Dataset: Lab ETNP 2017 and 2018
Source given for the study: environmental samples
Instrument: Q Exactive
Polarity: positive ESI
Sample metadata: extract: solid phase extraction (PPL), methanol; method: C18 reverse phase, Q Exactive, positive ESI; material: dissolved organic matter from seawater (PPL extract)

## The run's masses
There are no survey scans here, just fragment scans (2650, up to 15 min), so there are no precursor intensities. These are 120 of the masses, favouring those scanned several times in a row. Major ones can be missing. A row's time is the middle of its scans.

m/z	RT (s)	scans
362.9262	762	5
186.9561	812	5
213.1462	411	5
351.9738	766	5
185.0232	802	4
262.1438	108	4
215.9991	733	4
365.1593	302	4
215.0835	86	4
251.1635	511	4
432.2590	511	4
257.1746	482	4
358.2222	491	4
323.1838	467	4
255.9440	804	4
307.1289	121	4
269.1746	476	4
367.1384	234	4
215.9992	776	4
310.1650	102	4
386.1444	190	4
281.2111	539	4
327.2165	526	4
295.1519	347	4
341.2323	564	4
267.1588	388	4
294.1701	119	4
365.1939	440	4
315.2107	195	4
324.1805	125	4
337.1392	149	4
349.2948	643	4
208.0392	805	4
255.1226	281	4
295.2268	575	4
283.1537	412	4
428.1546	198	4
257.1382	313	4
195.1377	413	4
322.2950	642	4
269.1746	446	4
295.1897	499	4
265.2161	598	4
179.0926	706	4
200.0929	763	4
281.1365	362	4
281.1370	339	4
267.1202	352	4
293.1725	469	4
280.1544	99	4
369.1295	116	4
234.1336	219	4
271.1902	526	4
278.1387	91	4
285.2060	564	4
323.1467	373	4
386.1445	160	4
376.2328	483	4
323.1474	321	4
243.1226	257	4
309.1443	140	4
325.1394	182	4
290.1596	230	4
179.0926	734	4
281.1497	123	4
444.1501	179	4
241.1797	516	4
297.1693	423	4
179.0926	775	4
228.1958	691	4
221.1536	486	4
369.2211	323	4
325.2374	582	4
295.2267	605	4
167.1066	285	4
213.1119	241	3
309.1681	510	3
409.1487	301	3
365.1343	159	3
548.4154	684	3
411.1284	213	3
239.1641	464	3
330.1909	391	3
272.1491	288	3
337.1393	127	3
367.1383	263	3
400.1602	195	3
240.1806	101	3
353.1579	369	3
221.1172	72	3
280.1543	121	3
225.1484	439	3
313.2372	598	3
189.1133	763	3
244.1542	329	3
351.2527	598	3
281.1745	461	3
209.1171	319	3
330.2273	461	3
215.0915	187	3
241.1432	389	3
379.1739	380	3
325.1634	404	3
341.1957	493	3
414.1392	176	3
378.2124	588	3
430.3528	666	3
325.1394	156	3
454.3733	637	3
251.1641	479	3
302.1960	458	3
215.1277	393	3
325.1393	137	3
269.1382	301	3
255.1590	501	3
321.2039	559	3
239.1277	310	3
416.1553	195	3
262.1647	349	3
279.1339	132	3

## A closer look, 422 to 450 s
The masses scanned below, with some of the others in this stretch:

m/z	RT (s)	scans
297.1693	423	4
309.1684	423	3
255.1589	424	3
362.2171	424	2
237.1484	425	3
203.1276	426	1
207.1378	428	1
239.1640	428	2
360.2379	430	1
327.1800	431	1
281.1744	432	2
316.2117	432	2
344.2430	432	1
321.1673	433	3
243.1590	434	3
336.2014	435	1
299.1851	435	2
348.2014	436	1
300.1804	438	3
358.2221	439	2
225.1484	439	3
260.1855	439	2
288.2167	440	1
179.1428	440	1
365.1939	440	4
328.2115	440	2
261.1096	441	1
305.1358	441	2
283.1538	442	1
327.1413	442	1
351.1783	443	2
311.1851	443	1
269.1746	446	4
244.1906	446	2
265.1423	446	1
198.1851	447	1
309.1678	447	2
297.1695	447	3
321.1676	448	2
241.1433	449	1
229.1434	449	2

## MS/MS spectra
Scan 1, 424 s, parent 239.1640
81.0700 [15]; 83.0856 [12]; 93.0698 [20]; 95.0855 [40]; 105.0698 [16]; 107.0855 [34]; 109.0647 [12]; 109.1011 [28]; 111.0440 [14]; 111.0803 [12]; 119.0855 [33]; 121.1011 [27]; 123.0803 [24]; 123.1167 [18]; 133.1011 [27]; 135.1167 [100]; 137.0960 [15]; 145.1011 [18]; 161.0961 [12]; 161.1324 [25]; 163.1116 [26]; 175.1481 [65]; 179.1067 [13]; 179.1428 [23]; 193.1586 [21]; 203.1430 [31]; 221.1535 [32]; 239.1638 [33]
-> Composition C14H23O3+; not identified further. Estimated probability 0.99.
Annotated peaks: 239.1638: C14H23O3+ precursor; 221.1535: C14H21O2+ loss of H2O; 203.1430: C14H19O+ loss of 2 H2O; 193.1586: C13H21O+ loss of CH2O2; 179.1428: C12H19O+ loss of C2H4O2; 179.1067: C11H15O2+ loss of C3H8O; 175.1481: C13H19+ loss of CH2O2 + H2O; 163.1116: C11H15O+ loss of C3H8O2; 161.1324: C12H17+ loss of C2H6O3; 161.0961: C11H13O+; 145.1011: C11H13+; 135.1167: C10H15+; 119.0855: C9H11+; 111.0803: C7H11O+; 111.0440: C6H7O2+; 109.1011: C8H13+; 109.0647: C7H9O+; 107.0855: C8H11+; 105.0698: C8H9+; 95.0855: C7H11+; 93.0698: C7H9+; 83.0856: C6H11+; 81.0700: C6H9+

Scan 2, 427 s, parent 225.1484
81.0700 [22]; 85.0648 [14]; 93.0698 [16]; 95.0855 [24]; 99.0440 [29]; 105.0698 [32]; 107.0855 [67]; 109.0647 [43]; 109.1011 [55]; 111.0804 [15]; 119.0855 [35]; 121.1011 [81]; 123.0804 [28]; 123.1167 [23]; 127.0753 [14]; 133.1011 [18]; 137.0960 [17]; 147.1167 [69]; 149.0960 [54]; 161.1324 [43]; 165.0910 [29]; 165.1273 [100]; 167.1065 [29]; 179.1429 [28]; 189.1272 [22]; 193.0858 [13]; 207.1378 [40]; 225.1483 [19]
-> Composition C13H21O3+; not identified further. May be an in-source fragment. Estimated probability 1.00.
Annotated peaks: 225.1483: C13H21O3+ precursor; 207.1378: C13H19O2+ loss of H2O; 189.1272: C13H17O+ loss of 2 H2O; 179.1429: C12H19O+ loss of CH2O2; 167.1065: C10H15O2+ loss of C3H6O; 165.1273: C11H17O+ loss of C2H4O2; 165.0910: C10H13O2+ loss of C3H8O; 161.1324: C12H17+ loss of CH2O2 + H2O; 149.0960: C10H13O+ loss of C3H8O2; 147.1167: C11H15+ loss of C2H6O3; 127.0753: C7H11O2+ loss of C6H10O; 119.0855: C9H11+; 111.0804: C7H11O+; 109.1011: C8H13+; 109.0647: C7H9O+; 107.0855: C8H11+; 105.0698: C8H9+; 99.0440: C5H7O2+; 95.0855: C7H11+; 93.0698: C7H9+; 85.0648: C5H9O+; 81.0700: C6H9+

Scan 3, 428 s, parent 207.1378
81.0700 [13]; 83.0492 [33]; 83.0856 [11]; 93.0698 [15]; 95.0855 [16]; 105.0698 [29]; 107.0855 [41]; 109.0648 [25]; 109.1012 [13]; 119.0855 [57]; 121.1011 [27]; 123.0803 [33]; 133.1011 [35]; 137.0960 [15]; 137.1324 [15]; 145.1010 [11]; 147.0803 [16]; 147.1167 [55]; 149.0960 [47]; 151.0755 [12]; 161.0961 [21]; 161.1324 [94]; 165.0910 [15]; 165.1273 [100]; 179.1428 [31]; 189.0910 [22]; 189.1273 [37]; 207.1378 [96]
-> Composition C13H19O2+; not identified further. Estimated probability 1.00.
Annotated peaks: 207.1378: C13H19O2+ precursor; 189.1273: C13H17O+ loss of H2O; 179.1428: C12H19O+ loss of CO; 165.1273: C11H17O+ loss of C2H2O; 165.0910: C10H13O2+ loss of C3H6; 161.1324: C12H17+ loss of CH2O2; 161.0961: C11H13O+ loss of C2H6O; 151.0755: C9H11O2+ loss of C4H8; 149.0960: C10H13O+ loss of C3H6O; 147.1167: C11H15+ loss of C2H4O2; 147.0803: C10H11O+ loss of C3H8O; 145.1010: C11H13+ loss of C2H6O2; 137.1324: C10H17+ loss of C3H2O2; 119.0855: C9H11+ loss of C4H8O2; 109.1012: C8H13+ loss of C5H6O2; 109.0648: C7H9O+ loss of C6H10O; 107.0855: C8H11+; 105.0698: C8H9+; 95.0855: C7H11+; 93.0698: C7H9+; 83.0856: C6H11+; 83.0492: C5H7O+; 81.0700: C6H9+

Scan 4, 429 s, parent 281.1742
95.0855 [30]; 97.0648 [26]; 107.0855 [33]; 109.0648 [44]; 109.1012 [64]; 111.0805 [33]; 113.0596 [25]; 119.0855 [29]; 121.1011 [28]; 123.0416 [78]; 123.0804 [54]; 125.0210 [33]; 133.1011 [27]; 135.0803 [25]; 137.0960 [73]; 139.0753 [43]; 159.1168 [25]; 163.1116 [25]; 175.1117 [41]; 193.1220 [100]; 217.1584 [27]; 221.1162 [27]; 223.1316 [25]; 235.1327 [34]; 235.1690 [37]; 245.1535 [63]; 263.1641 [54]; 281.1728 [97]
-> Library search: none. No confident formula. Losses from the precursor: H2O to 263.1641, 2 H2O to 245.1535, CH2O2 to 235.1690, C2H6O to 235.1327. Low-mass fragments fit 163.1116 C11H15O+, 159.1168 C12H15+, 139.0753 C8H11O2+, 135.0803 C9H11O+, 119.0855 C9H11+, 113.0596 C6H9O2+, 111.0805 C7H11O+, 109.1012 C8H13+, 109.0648 C7H9O+, 107.0855 C8H11+, 97.0648 C6H9O+, 95.0855 C7H11+.

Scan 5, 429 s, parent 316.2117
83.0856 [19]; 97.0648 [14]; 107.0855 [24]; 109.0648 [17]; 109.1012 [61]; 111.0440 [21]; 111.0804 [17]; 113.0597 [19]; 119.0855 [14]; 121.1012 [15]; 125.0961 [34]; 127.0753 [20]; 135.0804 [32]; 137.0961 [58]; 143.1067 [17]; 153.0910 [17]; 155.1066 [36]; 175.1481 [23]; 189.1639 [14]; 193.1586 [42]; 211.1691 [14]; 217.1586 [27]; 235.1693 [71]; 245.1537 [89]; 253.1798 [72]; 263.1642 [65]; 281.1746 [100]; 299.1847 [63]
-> Likely formula C16H26O5 ([M+NH4]+, ion C16H30NO5+). Estimated probability 0.97.
Annotated peaks: 299.1847: C16H27O5+ loss of NH3; 281.1746: C16H25O4+ loss of H2O + NH3; 263.1642: C16H23O3+ loss of 2 H2O + NH3; 253.1798: C15H25O3+ loss of CH5NO2; 245.1537: C16H21O2+; 235.1693: C15H23O2+; 217.1586: C15H21O+; 211.1691: C13H23O2+; 193.1586: C13H21O+; 189.1639: C14H21+; 175.1481: C13H19+; 155.1066: C9H15O2+; 153.0910: C9H13O2+; 143.1067: C8H15O2+; 135.0804: C9H11O+; 127.0753: C7H11O2+; 125.0961: C8H13O+; 119.0855: C9H11+; 113.0597: C6H9O2+; 111.0804: C7H11O+; 111.0440: C6H7O2+; 109.1012: C8H13+; 109.0648: C7H9O+; 107.0855: C8H11+; 97.0648: C6H9O+; 83.0856: C6H11+

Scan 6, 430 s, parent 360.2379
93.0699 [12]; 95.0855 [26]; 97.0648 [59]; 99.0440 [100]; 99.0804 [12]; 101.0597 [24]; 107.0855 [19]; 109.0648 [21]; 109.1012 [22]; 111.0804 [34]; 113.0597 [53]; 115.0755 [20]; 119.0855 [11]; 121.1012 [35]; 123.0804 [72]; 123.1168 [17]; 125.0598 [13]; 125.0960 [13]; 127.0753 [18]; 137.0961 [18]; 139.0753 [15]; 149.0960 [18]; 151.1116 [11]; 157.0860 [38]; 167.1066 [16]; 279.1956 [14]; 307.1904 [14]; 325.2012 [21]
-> Likely formula C18H30O6 ([M+NH4]+, ion C18H34NO6+). Estimated probability 0.88.
Annotated peaks: 325.2012: C18H29O5+ loss of H2O + NH3; 307.1904: C18H27O4+ loss of 2 H2O + NH3; 279.1956: C17H27O3+; 167.1066: C10H15O2+; 157.0860: C8H13O3+; 151.1116: C10H15O+; 149.0960: C10H13O+; 139.0753: C8H11O2+; 127.0753: C7H11O2+; 125.0960: C8H13O+; 125.0598: C7H9O2+; 119.0855: C9H11+; 115.0755: C6H11O2+; 113.0597: C6H9O2+; 111.0804: C7H11O+; 109.1012: C8H13+; 109.0648: C7H9O+; 107.0855: C8H11+; 101.0597: C5H9O2+; 99.0804: C6H11O+; 99.0440: C5H7O2+; 97.0648: C6H9O+; 95.0855: C7H11+; 93.0699: C7H9+

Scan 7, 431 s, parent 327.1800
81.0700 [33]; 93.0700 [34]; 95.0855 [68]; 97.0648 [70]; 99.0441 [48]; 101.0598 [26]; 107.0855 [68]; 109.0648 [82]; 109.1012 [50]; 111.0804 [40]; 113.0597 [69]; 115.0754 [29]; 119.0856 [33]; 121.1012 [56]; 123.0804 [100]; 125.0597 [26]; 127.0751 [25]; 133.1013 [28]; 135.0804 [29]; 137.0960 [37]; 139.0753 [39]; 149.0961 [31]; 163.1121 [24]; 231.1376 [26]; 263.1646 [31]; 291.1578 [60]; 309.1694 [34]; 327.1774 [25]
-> Composition C17H27O6+; not identified further. Estimated probability 0.98.
Annotated peaks: 327.1774: C17H27O6+ precursor; 309.1694: C17H25O5+ loss of H2O; 263.1646: C16H23O3+ loss of CH2O2 + H2O; 231.1376: C15H19O2+; 163.1121: C11H15O+; 149.0961: C10H13O+; 139.0753: C8H11O2+; 135.0804: C9H11O+; 127.0751: C7H11O2+; 125.0597: C7H9O2+; 119.0856: C9H11+; 115.0754: C6H11O2+; 113.0597: C6H9O2+; 111.0804: C7H11O+; 109.1012: C8H13+; 109.0648: C7H9O+; 107.0855: C8H11+; 101.0598: C5H9O2+; 99.0441: C5H7O2+; 97.0648: C6H9O+; 95.0855: C7H11+; 93.0700: C7H9+; 81.0700: C6H9+

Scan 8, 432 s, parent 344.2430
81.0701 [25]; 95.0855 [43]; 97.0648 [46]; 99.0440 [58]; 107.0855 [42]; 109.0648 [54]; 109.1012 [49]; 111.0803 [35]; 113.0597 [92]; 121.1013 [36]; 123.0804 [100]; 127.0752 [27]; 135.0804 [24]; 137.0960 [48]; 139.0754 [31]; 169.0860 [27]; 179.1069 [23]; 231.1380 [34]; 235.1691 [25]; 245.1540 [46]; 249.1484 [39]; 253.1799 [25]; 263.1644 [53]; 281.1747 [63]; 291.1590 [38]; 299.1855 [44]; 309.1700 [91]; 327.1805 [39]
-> Composition C18H34NO5+; not identified further. Estimated probability 0.99.
Annotated peaks: 299.1855: C16H27O5+ loss of C2H7N; 281.1747: C16H25O4+; 263.1644: C16H23O3+; 253.1799: C15H25O3+ loss of C3H9NO2; 249.1484: C15H21O3+; 245.1540: C16H21O2+; 235.1691: C15H23O2+; 231.1380: C15H19O2+; 179.1069: C11H15O2+; 169.0860: C9H13O3+; 139.0754: C8H11O2+; 135.0804: C9H11O+; 127.0752: C7H11O2+; 113.0597: C6H9O2+; 111.0803: C7H11O+; 109.1012: C8H13+; 109.0648: C7H9O+; 107.0855: C8H11+; 99.0440: C5H7O2+; 97.0648: C6H9O+; 95.0855: C7H11+; 81.0701: C6H9+

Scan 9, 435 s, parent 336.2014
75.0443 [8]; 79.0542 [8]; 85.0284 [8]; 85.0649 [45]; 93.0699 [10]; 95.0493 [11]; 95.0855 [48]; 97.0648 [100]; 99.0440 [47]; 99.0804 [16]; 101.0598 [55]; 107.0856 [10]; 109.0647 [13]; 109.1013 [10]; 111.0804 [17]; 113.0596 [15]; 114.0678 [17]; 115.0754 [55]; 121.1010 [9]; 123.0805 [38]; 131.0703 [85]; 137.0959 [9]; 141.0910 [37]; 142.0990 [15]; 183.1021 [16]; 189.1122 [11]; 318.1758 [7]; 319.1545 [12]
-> Ion formula probably C15H30NO7+. Estimated probability 0.57.
Annotated peaks: 189.1122: C9H17O4+; 183.1021: C10H15O3+; 141.0910: C8H13O2+; 131.0703: C6H11O3+; 115.0754: C6H11O2+; 113.0596: C6H9O2+; 111.0804: C7H11O+; 109.1013: C8H13+; 109.0647: C7H9O+; 107.0856: C8H11+; 101.0598: C5H9O2+; 99.0804: C6H11O+; 99.0440: C5H7O2+; 97.0648: C6H9O+; 95.0855: C7H11+; 95.0493: C6H7O+; 93.0699: C7H9+; 85.0649: C5H9O+; 85.0284: C4H5O2+; 79.0542: C6H7+; 75.0443: C3H7O2+

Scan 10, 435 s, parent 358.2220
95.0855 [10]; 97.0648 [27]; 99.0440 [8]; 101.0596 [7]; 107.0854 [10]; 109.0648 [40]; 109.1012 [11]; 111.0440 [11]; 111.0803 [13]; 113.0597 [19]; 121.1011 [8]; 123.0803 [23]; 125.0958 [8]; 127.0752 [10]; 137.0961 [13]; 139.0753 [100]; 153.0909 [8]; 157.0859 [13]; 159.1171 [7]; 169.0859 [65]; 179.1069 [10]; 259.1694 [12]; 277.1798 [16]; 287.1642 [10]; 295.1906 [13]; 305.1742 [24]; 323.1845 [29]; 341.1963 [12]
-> Likely formula C18H28O6 ([M+NH4]+, ion C18H32NO6+). Estimated probability 0.99.
Annotated peaks: 341.1963: C18H29O6+ loss of NH3; 323.1845: C18H27O5+ loss of H2O + NH3; 305.1742: C18H25O4+ loss of 2 H2O + NH3; 295.1906: C17H27O4+ loss of CH5NO2; 287.1642: C18H23O3+; 277.1798: C17H25O3+; 259.1694: C17H23O2+; 179.1069: C11H15O2+; 169.0859: C9H13O3+; 159.1171: C12H15+; 157.0859: C8H13O3+; 153.0909: C9H13O2+; 139.0753: C8H11O2+; 127.0752: C7H11O2+; 125.0958: C8H13O+; 113.0597: C6H9O2+; 111.0803: C7H11O+; 111.0440: C6H7O2+; 109.1012: C8H13+; 109.0648: C7H9O+; 107.0854: C8H11+; 101.0596: C5H9O2+; 99.0440: C5H7O2+; 97.0648: C6H9O+; 95.0855: C7H11+

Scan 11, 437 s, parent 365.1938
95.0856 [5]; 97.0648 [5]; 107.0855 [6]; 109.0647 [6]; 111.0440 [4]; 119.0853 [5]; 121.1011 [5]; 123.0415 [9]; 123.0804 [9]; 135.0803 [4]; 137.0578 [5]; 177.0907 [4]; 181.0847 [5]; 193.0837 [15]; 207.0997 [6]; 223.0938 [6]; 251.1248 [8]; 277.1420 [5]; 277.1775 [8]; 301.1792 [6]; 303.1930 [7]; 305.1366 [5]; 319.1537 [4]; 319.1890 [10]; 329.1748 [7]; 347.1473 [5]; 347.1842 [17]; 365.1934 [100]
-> Ion formula probably C18H30NaO6+. This spectrum alone may not be enough to confirm it. Estimated probability 0.60.
Annotated peaks: 365.1934: C18H30NaO6+ precursor; 305.1366: C15H22NaO5+ loss of C3H8O; 303.1930: C17H28NaO3+ loss of CH2O3; 277.1775: C15H26NaO3+ loss of C3H4O3; 251.1248: C12H20NaO4+; 223.0938: C10H16NaO4+; 207.0997: C10H16NaO3+; 193.0837: C9H14NaO3+; 177.0907: C11H13O2+; 137.0578: C6H10NaO2+; 135.0803: C9H11O+; 123.0415: C5H8NaO2+; 119.0853: C9H11+; 111.0440: C6H7O2+; 109.0647: C7H9O+; 107.0855: C8H11+; 97.0648: C6H9O+; 95.0856: C7H11+

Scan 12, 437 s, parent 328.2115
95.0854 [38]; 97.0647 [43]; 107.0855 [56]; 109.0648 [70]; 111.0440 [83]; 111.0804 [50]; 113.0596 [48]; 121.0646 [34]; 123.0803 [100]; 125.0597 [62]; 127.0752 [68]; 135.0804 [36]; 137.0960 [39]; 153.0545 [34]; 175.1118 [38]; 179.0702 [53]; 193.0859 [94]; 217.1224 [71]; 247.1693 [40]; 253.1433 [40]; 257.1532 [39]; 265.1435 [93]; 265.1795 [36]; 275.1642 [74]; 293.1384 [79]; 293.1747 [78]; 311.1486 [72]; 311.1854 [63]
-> Likely formula C17H26O5 ([M+NH4]+, ion C17H30NO5+). Estimated probability 0.98.
Annotated peaks: 311.1854: C17H27O5+ loss of NH3; 293.1747: C17H25O4+ loss of H2O + NH3; 275.1642: C17H23O3+ loss of 2 H2O + NH3; 265.1795: C16H25O3+ loss of CH5NO2; 265.1435: C15H21O4+; 257.1532: C17H21O2+; 253.1433: C14H21O4+ loss of C3H9NO; 247.1693: C16H23O2+; 217.1224: C14H17O2+; 179.0702: C10H11O3+; 175.1118: C12H15O+; 153.0545: C8H9O3+; 135.0804: C9H11O+; 127.0752: C7H11O2+; 125.0597: C7H9O2+; 121.0646: C8H9O+; 113.0596: C6H9O2+; 111.0804: C7H11O+; 111.0440: C6H7O2+; 109.0648: C7H9O+; 107.0855: C8H11+; 97.0647: C6H9O+; 95.0854: C7H11+

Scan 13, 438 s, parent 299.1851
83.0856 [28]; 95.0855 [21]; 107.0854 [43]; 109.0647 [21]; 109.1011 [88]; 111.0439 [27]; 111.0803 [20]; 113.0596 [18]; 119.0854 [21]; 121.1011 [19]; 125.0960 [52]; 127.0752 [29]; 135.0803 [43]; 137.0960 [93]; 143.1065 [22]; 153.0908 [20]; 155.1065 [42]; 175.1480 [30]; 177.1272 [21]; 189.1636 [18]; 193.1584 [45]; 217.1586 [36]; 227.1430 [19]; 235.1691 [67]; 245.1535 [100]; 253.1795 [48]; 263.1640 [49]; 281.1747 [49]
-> Comes out with scan 5, and together they fit one molecule, C16H26O5, as [M+NH4]+ there and [M+H]+ here. So this ion is probably C16H27O5+.
Annotated peaks: 281.1747: C16H25O4+ loss of H2O; 263.1640: C16H23O3+ loss of 2 H2O; 253.1795: C15H25O3+ loss of CH2O2; 245.1535: C16H21O2+ loss of 3 H2O; 235.1691: C15H23O2+ loss of CH2O2 + H2O; 227.1430: C16H19O+; 217.1586: C15H21O+; 193.1584: C13H21O+; 189.1636: C14H21+; 177.1272: C12H17O+; 175.1480: C13H19+; 155.1065: C9H15O2+; 153.0908: C9H13O2+; 143.1065: C8H15O2+; 135.0803: C9H11O+; 127.0752: C7H11O2+; 125.0960: C8H13O+; 119.0854: C9H11+; 113.0596: C6H9O2+; 111.0803: C7H11O+; 111.0439: C6H7O2+; 109.1011: C8H13+; 109.0647: C7H9O+; 107.0854: C8H11+; 95.0855: C7H11+; 83.0856: C6H11+

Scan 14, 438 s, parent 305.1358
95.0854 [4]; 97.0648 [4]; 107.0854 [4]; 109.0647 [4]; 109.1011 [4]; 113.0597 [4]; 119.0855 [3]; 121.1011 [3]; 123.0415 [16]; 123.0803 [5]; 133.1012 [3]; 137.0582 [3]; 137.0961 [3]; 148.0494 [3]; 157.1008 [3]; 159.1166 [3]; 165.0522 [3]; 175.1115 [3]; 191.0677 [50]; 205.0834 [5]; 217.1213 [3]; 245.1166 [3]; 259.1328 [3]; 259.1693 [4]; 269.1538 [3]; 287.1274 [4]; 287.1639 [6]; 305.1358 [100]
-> Composition C15H22NaO5+; not identified further. Estimated probability 1.00.
Annotated peaks: 305.1358: C15H22NaO5+ precursor; 245.1166: C15H17O3+; 217.1213: C14H17O2+; 205.0834: C10H14NaO3+; 191.0677: C9H12NaO3+; 175.1115: C12H15O+; 165.0522: C7H10NaO3+; 159.1166: C12H15+; 157.1008: C12H13+; 137.0582: C6H10NaO2+; 123.0415: C5H8NaO2+; 119.0855: C9H11+; 113.0597: C6H9O2+; 109.1011: C8H13+; 109.0647: C7H9O+; 107.0854: C8H11+; 97.0648: C6H9O+; 95.0854: C7H11+

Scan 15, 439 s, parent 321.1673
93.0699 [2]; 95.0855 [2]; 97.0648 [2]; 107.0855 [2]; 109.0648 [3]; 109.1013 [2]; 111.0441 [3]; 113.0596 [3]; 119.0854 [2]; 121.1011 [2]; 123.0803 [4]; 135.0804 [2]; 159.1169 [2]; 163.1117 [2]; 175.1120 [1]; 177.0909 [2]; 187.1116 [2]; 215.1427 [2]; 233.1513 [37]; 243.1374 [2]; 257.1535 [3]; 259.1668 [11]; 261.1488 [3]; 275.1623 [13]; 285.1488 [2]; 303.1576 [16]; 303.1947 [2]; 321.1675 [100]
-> Comes out with scan 5, and together they fit one molecule, C16H26O5, as [M+NH4]+ there and [M+Na]+ here. The ion is then C16H26NaO5+.
Annotated peaks: 321.1675: C16H26NaO5+ precursor; 303.1576: C16H24NaO4+ loss of H2O; 275.1623: C15H24NaO3+ loss of CH2O2; 261.1488: C16H21O3+; 259.1668: C15H24NaO2+ loss of CH2O3; 243.1374: C16H19O2+; 233.1513: C13H22NaO2+ loss of C3H4O3; 215.1427: C15H19O+; 187.1116: C13H15O+; 177.0909: C11H13O2+; 175.1120: C12H15O+; 163.1117: C11H15O+; 159.1169: C12H15+; 135.0804: C9H11O+; 119.0854: C9H11+; 113.0596: C6H9O2+; 111.0441: C6H7O2+; 109.1013: C8H13+; 109.0648: C7H9O+; 107.0855: C8H11+; 97.0648: C6H9O+; 95.0855: C7H11+; 93.0699: C7H9+
Possible structures for C16H26O5 [M+Na]+ (probability): CC1CCC2(C)C(C)C(O)OC3OC4(C)CCC1C32OO4 13%; CC1CCC2C(C)C(O)OC3OC4(C)CCC1C32COO4 7%; CC1CCC2C(C)C(O)OC3OC4(C)CCCC1C32OO4 3%; something else 77%

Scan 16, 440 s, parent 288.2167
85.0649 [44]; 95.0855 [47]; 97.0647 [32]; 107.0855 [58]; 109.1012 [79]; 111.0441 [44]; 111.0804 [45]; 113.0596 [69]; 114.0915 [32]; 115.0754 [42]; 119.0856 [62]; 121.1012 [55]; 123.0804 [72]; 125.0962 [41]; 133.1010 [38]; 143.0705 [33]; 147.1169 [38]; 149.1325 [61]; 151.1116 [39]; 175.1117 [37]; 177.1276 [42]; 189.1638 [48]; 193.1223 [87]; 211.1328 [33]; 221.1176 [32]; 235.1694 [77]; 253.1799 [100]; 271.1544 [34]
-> Composition C15H30NO4+; not identified further. Estimated probability 1.00.
Annotated peaks: 253.1799: C15H25O3+ loss of H2O + NH3; 235.1694: C15H23O2+ loss of 2 H2O + NH3; 211.1328: C12H19O3+; 193.1223: C12H17O2+; 189.1638: C14H21+; 177.1276: C12H17O+; 175.1117: C12H15O+; 151.1116: C10H15O+; 149.1325: C11H17+; 147.1169: C11H15+; 143.0705: C7H11O3+; 125.0962: C8H13O+; 119.0856: C9H11+; 115.0754: C6H11O2+; 113.0596: C6H9O2+; 111.0804: C7H11O+; 111.0441: C6H7O2+; 109.1012: C8H13+; 107.0855: C8H11+; 97.0647: C6H9O+; 95.0855: C7H11+; 85.0649: C5H9O+

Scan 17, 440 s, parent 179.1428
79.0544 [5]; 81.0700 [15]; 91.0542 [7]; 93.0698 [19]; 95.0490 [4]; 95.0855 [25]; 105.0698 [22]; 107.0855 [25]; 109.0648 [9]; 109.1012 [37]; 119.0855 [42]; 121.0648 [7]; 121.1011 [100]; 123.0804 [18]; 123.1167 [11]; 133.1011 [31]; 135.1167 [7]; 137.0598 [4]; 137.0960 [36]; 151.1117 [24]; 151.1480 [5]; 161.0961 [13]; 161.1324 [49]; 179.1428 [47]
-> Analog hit: 10-Hydroxydecanoic acid | O=C(O)CCCCCCCCCO | [M+H-2H2O]+ | delta +26.0157 | +C2H2. 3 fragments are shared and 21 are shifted. That gives C12H19O+. Suggests C2H2 more (two carbons and a double bond). The scaffold is a hypothesis.
Annotated peaks: 179.1428: C12H19O+ precursor; 161.1324: C12H17+ loss of H2O; 151.1117: C10H15O+ loss of C2H4; 135.1167: C10H15+ loss of C2H4O; 121.0648: C8H9O+ loss of C4H10; 119.0855: C9H11+ loss of C3H8O; 109.1012: C8H13+ loss of C4H6O; 109.0648: C7H9O+ loss of C5H10; 107.0855: C8H11+ loss of C4H8O; 105.0698: C8H9+ loss of C4H10O; 95.0855: C7H11+ loss of C5H8O; 95.0490: C6H7O+ loss of C6H12; 93.0698: C7H9+ loss of C5H10O; 91.0542: C7H7+ loss of C5H12O; 81.0700: C6H9+ loss of C6H10O; 79.0544: C6H7+

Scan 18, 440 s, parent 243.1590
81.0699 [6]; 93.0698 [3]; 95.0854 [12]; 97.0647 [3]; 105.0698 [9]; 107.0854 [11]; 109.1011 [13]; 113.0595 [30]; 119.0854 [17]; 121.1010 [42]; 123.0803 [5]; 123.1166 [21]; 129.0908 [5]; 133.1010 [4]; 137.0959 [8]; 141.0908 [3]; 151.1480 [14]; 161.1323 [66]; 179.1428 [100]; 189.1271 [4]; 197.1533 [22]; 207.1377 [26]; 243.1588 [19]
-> Composition C13H23O4+; not identified further. Estimated probability 1.00.
Annotated peaks: 243.1588: C13H23O4+ precursor; 207.1377: C13H19O2+ loss of 2 H2O; 197.1533: C12H21O2+ loss of CH2O2; 189.1271: C13H17O+ loss of 3 H2O; 179.1428: C12H19O+ loss of CH2O2 + H2O; 161.1323: C12H17+; 151.1480: C11H19+ loss of C2H4O4; 129.0908: C7H13O2+; 119.0854: C9H11+; 113.0595: C6H9O2+; 109.1011: C8H13+; 107.0854: C8H11+; 105.0698: C8H9+; 95.0854: C7H11+; 81.0699: C6H9+

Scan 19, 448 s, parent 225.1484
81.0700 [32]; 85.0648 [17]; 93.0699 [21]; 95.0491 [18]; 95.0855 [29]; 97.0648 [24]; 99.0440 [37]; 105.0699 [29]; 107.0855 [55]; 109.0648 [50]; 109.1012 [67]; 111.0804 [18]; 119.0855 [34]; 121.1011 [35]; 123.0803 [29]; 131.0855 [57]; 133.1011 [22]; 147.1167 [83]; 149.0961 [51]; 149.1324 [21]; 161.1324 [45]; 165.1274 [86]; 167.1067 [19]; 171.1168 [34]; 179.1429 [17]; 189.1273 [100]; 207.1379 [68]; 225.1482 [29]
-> Likely formula C13H20O3 ([M+H]+, ion C13H21O3+). Estimated probability 0.90.
Annotated peaks: 225.1482: C13H21O3+ precursor; 207.1379: C13H19O2+ loss of H2O; 189.1273: C13H17O+ loss of 2 H2O; 179.1429: C12H19O+ loss of CH2O2; 171.1168: C13H15+ loss of 3 H2O; 167.1067: C10H15O2+ loss of C3H6O; 165.1274: C11H17O+ loss of C2H4O2; 161.1324: C12H17+ loss of CH2O2 + H2O; 149.1324: C11H17+ loss of C2H4O3; 149.0961: C10H13O+ loss of C3H8O2; 147.1167: C11H15+ loss of C2H6O3; 131.0855: C10H11+; 119.0855: C9H11+; 111.0804: C7H11O+; 109.1012: C8H13+; 109.0648: C7H9O+; 107.0855: C8H11+; 105.0699: C8H9+; 99.0440: C5H7O2+; 97.0648: C6H9O+; 95.0855: C7H11+; 95.0491: C6H7O+; 93.0699: C7H9+; 85.0648: C5H9O+; 81.0700: C6H9+

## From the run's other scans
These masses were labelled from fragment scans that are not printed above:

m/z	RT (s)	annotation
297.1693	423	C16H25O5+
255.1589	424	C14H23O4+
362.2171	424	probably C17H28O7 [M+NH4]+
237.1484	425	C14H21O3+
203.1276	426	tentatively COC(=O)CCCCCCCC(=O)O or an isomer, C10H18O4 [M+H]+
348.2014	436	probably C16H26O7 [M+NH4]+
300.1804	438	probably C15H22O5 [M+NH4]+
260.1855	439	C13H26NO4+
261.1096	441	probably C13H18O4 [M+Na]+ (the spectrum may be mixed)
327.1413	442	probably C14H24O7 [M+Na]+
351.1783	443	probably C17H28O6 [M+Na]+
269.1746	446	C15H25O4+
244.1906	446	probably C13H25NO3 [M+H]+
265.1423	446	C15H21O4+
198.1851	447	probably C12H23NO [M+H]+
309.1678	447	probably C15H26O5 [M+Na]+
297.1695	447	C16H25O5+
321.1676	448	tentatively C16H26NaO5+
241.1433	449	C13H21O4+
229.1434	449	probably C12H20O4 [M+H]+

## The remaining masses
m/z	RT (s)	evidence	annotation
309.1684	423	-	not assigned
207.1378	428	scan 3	C13H19O2+
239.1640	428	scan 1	C14H23O3+
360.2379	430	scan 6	probably C18H30O6 [M+NH4]+
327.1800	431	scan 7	C17H27O6+
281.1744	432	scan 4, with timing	probably [M+H-H2O]+ of the molecule that gives 316.2117 (C16H26O5)
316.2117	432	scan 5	probably C16H26O5 [M+NH4]+
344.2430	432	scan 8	C18H34NO5+
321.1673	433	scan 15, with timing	probably [M+Na]+ of the molecule that gives 316.2117 (C16H26O5)
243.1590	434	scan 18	C13H23O4+
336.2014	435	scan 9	tentatively C15H30NO7+
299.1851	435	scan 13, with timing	probably [M+H]+ of the molecule that gives 316.2117 (C16H26O5)
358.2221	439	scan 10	probably C18H28O6 [M+NH4]+
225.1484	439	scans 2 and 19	probably C13H20O3 [M+H]+
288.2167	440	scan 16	C15H30NO4+
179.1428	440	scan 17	C12H19O+
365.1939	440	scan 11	tentatively C18H30NaO6+
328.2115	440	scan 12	probably C17H26O5 [M+NH4]+
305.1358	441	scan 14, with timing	probably [M+Na]+ of the molecule that gives 300.1804 (C15H22O5)
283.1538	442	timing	probably [M+H]+ of the molecule that gives 300.1804 (C15H22O5)
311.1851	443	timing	probably [M+H]+ of the molecule that gives 328.2115 (C17H26O5)

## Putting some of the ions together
- At 432 s, 4 masses probably come from one molecule, C16H26O5: 316.2117 [M+NH4]+, 299.1851 [M+H]+, 321.1673 [M+Na]+ and 281.1744 [M+H-H2O]+.
- At 438 s, 3 masses probably come from one molecule, C15H22O5: 300.1804 [M+NH4]+, 283.1538 [M+H]+ and 305.1358 [M+Na]+.
- At 440 s, 2 masses probably come from one molecule, C17H26O5: 328.2115 [M+NH4]+ and 311.1851 [M+H]+.